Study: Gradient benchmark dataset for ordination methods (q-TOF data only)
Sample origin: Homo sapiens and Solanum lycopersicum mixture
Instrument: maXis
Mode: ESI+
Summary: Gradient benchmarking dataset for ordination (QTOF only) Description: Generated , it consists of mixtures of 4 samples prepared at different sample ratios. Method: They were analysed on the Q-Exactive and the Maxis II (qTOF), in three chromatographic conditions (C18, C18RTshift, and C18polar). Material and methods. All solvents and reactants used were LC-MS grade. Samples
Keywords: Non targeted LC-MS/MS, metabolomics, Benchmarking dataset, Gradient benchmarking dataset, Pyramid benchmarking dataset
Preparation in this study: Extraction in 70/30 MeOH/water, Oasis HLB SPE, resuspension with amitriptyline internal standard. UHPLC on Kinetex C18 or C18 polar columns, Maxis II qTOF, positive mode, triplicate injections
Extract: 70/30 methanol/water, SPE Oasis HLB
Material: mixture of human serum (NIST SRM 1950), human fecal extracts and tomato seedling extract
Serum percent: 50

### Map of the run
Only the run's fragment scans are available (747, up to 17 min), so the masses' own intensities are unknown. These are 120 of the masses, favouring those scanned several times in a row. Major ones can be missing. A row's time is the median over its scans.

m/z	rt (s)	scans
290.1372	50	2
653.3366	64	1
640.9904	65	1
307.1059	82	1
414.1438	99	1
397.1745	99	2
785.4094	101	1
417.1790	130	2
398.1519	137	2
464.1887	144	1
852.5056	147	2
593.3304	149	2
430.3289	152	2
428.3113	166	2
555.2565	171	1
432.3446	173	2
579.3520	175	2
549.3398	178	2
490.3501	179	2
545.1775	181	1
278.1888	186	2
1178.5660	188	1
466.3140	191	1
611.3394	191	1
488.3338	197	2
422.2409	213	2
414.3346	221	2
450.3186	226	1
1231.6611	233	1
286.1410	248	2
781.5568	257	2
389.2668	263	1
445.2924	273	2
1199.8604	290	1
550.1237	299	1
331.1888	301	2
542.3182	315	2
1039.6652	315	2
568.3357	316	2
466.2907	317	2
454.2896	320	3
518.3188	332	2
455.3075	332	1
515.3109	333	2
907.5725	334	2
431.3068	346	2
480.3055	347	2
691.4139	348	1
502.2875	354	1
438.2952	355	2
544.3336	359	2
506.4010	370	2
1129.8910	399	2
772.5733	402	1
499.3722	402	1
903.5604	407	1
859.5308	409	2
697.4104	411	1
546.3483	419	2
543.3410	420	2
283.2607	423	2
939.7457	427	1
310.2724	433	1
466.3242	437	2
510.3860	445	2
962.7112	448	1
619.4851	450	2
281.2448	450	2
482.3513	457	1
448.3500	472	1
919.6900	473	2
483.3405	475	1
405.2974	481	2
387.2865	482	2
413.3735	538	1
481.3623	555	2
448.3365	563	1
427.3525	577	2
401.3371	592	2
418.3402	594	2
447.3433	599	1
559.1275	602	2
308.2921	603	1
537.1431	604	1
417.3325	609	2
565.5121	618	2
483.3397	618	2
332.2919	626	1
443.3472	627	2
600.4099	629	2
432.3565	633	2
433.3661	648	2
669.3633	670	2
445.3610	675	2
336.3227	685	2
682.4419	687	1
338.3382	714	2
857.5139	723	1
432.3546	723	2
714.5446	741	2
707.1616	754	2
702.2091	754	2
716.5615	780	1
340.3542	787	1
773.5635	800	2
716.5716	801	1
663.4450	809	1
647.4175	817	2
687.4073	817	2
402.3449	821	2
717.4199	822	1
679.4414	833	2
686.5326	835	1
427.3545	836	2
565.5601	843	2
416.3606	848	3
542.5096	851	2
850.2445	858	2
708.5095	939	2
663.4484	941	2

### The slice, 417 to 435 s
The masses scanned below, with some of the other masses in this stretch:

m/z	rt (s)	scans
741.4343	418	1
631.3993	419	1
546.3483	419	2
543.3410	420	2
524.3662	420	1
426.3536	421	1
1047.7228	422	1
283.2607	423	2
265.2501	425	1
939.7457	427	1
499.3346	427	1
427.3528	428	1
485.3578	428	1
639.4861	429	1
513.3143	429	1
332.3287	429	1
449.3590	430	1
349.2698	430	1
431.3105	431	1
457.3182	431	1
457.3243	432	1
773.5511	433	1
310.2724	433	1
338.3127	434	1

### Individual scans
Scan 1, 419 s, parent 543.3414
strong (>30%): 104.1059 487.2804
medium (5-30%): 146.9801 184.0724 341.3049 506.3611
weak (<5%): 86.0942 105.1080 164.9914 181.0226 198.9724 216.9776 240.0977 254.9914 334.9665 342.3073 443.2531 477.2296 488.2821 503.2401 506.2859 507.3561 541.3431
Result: Precursor loses C4H8 to 487.2804. Low-mass fragments fit 104.1059 C5H14NO+. Commonly read as 104.1059 (choline), though other structures fit. No formula scored well. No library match.

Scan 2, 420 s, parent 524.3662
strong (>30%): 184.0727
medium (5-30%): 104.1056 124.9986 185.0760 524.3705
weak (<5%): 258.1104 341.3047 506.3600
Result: LPC 18:0, C26H54NO7P, [M+H]+; lysophosphatidylcholine by its class-specific fragments. The spectrum gives chain length, not branching or attachment site.
Annotated peaks:
524.3705 C26H55NO7P+ precursor
184.0727 C5H15NO4P+
124.9986 C2H6O4P+
104.1056 C5H14NO+

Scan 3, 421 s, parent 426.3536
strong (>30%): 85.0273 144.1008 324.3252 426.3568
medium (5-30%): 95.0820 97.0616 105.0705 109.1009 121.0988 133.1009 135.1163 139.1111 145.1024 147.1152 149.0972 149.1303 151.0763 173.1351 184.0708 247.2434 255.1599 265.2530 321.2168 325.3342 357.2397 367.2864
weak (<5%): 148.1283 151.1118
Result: Ion formula C25H48NO4+; adduct and structure open.
Annotated peaks:
426.3568 C25H48NO4+ precursor
324.3252 C21H42NO+
151.1118 C10H15O+
147.1152 C11H15+
144.1008 C7H14NO2+
139.1111 C9H15O+
135.1163 C10H15+
133.1009 C10H13+
109.1009 C8H13+
85.0273 C4H5O2+

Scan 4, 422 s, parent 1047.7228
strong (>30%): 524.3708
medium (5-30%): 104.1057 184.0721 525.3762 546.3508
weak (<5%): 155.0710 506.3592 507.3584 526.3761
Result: Elutes with scan 2, and the two masses fit one molecule, C26H54NO7P, as [M+H]+ there and [2M+H]+ here. The ion is then C52H109N2O14P2+.

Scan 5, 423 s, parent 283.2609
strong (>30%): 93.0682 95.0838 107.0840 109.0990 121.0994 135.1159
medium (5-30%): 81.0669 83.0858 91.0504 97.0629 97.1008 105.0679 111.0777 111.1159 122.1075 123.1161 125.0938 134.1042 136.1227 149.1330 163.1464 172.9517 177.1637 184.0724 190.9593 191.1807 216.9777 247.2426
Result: Low-mass fragments fit 123.1161 C9H15+, 111.1159 C8H15+, 97.1008 C7H13+, 83.0858 C6H11+. No formula scored well. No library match.

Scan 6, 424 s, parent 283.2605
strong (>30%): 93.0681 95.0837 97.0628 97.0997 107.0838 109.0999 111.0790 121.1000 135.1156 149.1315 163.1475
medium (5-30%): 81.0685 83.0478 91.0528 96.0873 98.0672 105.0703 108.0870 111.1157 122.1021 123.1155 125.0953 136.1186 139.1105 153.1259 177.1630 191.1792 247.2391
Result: Low-mass fragments fit 123.1155 C9H15+, 111.1157 C8H15+, 109.0999 C8H13+. No formula scored well. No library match.

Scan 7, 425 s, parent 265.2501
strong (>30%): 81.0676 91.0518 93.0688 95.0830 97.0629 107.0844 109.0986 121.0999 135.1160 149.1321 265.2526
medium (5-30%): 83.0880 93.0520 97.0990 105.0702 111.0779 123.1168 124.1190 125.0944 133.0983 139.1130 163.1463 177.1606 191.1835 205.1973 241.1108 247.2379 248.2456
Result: Low-mass fragments fit 135.1160 C10H15+, 121.0999 C9H13+, 107.0844 C8H11+, 93.0688 C7H9+. No formula scored well. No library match.

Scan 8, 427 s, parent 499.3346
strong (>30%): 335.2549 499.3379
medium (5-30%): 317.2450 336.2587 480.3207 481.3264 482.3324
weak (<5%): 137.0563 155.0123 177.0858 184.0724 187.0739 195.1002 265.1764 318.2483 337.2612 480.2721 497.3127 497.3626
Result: Ion C29H48NaO5+, likely [M+Na]+ of C29H48O5; structure open. Class: Prenol lipids.
Candidates for C29H48O5 [M+Na]+, with the chance of each:
0.20 CC1=C(C)C(=O)C(CCC(C)(O)CCCC(C)CCCC(C)CCCC(C)C(=O)O)=C(C)C1=O
0.14 Cc1c(C)c2c(c(C)c1O)CCC(C)(CCCC(C)CCCC(C)(O)CCCC(C)C(=O)O)O2 (in silico)
0.66 none of these
Annotated peaks:
499.3379 C29H48NaO5+ precursor
481.3264 C29H46NaO4+ loss of H2O
335.2549 C19H36NaO3+
187.0739 C12H11O2+

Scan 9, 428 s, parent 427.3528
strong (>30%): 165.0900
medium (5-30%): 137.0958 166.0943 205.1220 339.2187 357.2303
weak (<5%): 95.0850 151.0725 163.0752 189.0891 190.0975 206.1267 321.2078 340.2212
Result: Ion C29H47O2+, likely [M+H]+ of C29H46O2; structure open.
Annotated peaks:
205.1220 C13H17O2+
165.0900 C10H13O2+
137.0958 C9H13O+

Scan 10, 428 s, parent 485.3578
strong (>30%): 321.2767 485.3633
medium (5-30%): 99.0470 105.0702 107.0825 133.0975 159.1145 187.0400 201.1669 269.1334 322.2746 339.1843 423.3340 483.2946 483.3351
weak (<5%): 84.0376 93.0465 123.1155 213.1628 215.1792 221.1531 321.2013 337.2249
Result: Low-mass fragments fit 123.1155 C9H15+, 105.0702 C8H9+. No formula scored well. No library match.

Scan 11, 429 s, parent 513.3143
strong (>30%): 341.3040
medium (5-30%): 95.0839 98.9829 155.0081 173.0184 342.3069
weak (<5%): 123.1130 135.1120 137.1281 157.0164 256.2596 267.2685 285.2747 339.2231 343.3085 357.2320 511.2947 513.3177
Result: Probably LPG 18:0, C24H49O9P, as [M+H]+. This scan alone may not settle the call.
Annotated peaks:
513.3177 C24H50O9P+ precursor
341.3040 C21H41O3+
98.9829 H4O4P+

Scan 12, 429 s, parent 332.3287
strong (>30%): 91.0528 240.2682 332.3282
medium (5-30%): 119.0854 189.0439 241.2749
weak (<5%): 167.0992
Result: Benzyl-dimethyl-tetradecylammonium, CCCCCCCCCCCCCC[N+](C)(C)Cc1ccccc1 or a close isomer (C23H42N, [M]+).
Candidates for C23H42N [M]+, with the chance of each:
0.48 Benzyl-dimethyl-tetradecylammonium, CCCCCCCCCCCCCC[N+](C)(C)Cc1ccccc1
0.52 none of these
Annotated peaks:
332.3282 C23H42N+ precursor
240.2682 C16H34N+ loss of C7H8
119.0854 C9H11+

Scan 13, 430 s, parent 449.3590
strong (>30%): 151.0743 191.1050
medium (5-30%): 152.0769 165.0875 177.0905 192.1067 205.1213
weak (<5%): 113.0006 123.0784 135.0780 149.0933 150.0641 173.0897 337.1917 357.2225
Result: Candidate ion formulas, none certain: C28H49O4+, score 0.74. The first would be C28H48O4 as [M+H]+. If C28H49O4+: assigned product ions: 205.1213 C13H17O2+, 191.1050 C12H15O2+, 177.0905 C11H13O2+, 151.0743 C9H11O2+. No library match.

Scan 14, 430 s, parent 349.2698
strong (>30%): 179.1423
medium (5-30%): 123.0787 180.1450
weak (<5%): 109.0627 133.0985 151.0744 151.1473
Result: Candidate ion formulas, none certain: C22H37O3+, score 0.15. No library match.

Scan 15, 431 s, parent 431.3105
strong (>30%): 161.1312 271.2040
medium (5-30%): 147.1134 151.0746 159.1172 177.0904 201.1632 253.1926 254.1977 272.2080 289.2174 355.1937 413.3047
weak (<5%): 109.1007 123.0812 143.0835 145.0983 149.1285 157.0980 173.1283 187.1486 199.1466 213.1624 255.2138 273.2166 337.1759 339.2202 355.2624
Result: Ion C22H43N2O6+, likely [M+H]+ of C22H42N2O6; structure open. Class: Carboxylic acids and derivatives. This scan alone may not settle the call.
Candidates for C22H42N2O6 [M+H]+, with the chance of each:
0.24 N-3-hydroxy-13-methyl-hexadecanoyl glycyl-serine, CC(C)CCCCCCCCCCCC(O)CC(=O)NCC(=O)NC(CO)C(=O)O
0.04 CCCCCCCCCCCCCCC(O)CC(=O)NCC(=O)NC(CO)C(=O)O (in silico)
0.72 none of these
Annotated peaks:
271.2040 C19H27O+
213.1624 C16H21+
201.1632 C15H21+
177.0904 C11H13O2+
161.1312 C12H17+
151.0746 C9H11O2+
149.1285 C6H17N2O2+

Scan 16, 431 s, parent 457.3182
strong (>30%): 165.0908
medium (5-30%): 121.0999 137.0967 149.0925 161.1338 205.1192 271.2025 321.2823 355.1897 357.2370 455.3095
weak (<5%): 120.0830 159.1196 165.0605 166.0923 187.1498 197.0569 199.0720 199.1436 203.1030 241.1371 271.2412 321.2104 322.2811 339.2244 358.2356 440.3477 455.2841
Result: Low-mass fragments fit 165.0908 C10H13O2+, 121.0999 C9H13+. No formula scored well. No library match.

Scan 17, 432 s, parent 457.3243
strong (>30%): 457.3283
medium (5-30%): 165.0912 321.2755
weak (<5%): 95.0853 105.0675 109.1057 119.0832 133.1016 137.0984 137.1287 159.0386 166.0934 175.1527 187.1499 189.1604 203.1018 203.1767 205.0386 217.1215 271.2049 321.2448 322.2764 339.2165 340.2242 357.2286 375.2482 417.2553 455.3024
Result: Low-mass fragments fit 165.0912 C10H13O2+, 95.0853 C7H11+. Candidate ion formulas, none certain: C24H45N2O6+, score 0.16. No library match.

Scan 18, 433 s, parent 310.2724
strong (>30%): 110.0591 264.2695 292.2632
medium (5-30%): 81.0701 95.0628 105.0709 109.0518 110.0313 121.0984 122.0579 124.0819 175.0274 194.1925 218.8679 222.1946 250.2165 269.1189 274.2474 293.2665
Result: Ion formula C19H36NO2+; adduct and structure open. This scan alone may not settle the call.
Annotated peaks:
292.2632 C19H34NO+ loss of H2O
250.2165 C16H28NO+ loss of C3H8O
110.0591 C6H8NO+
81.0701 C6H9+

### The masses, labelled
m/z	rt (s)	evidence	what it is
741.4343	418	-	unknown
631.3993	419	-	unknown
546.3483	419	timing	probably [M+Na]+ of the molecule that gives 524.3662 (LPC 18:0)
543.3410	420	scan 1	unknown
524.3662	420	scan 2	LPC 18:0, C26H54NO7P [M+H]+
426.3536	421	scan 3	C25H48NO4+
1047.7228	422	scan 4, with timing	probably [2M+H]+ of the molecule that gives 524.3662 (LPC 18:0)
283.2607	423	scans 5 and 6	unknown
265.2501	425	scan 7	unknown
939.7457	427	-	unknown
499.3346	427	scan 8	probably C29H48O5 [M+Na]+
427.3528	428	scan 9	probably C29H46O2 [M+H]+
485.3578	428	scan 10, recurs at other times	unknown (perhaps background, or a peak's tail)
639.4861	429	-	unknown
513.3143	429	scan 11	likely LPG 18:0, C24H49O9P [M+H]+
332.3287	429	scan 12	Benzyl-dimethyl-tetradecylammonium or an isomer, C23H42N [M]+, usually a lab contaminant
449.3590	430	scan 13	unknown
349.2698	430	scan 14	unknown
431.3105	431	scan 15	probably C22H42N2O6 [M+H]+
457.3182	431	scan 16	unknown
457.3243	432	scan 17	unknown
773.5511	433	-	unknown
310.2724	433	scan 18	probably C19H36NO2+
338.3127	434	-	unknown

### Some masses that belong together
- At 420 s, 3 masses probably come from one molecule, LPC 18:0 (C26H54NO7P): 524.3662 [M+H]+, 546.3483 [M+Na]+ and 1047.7228 [2M+H]+.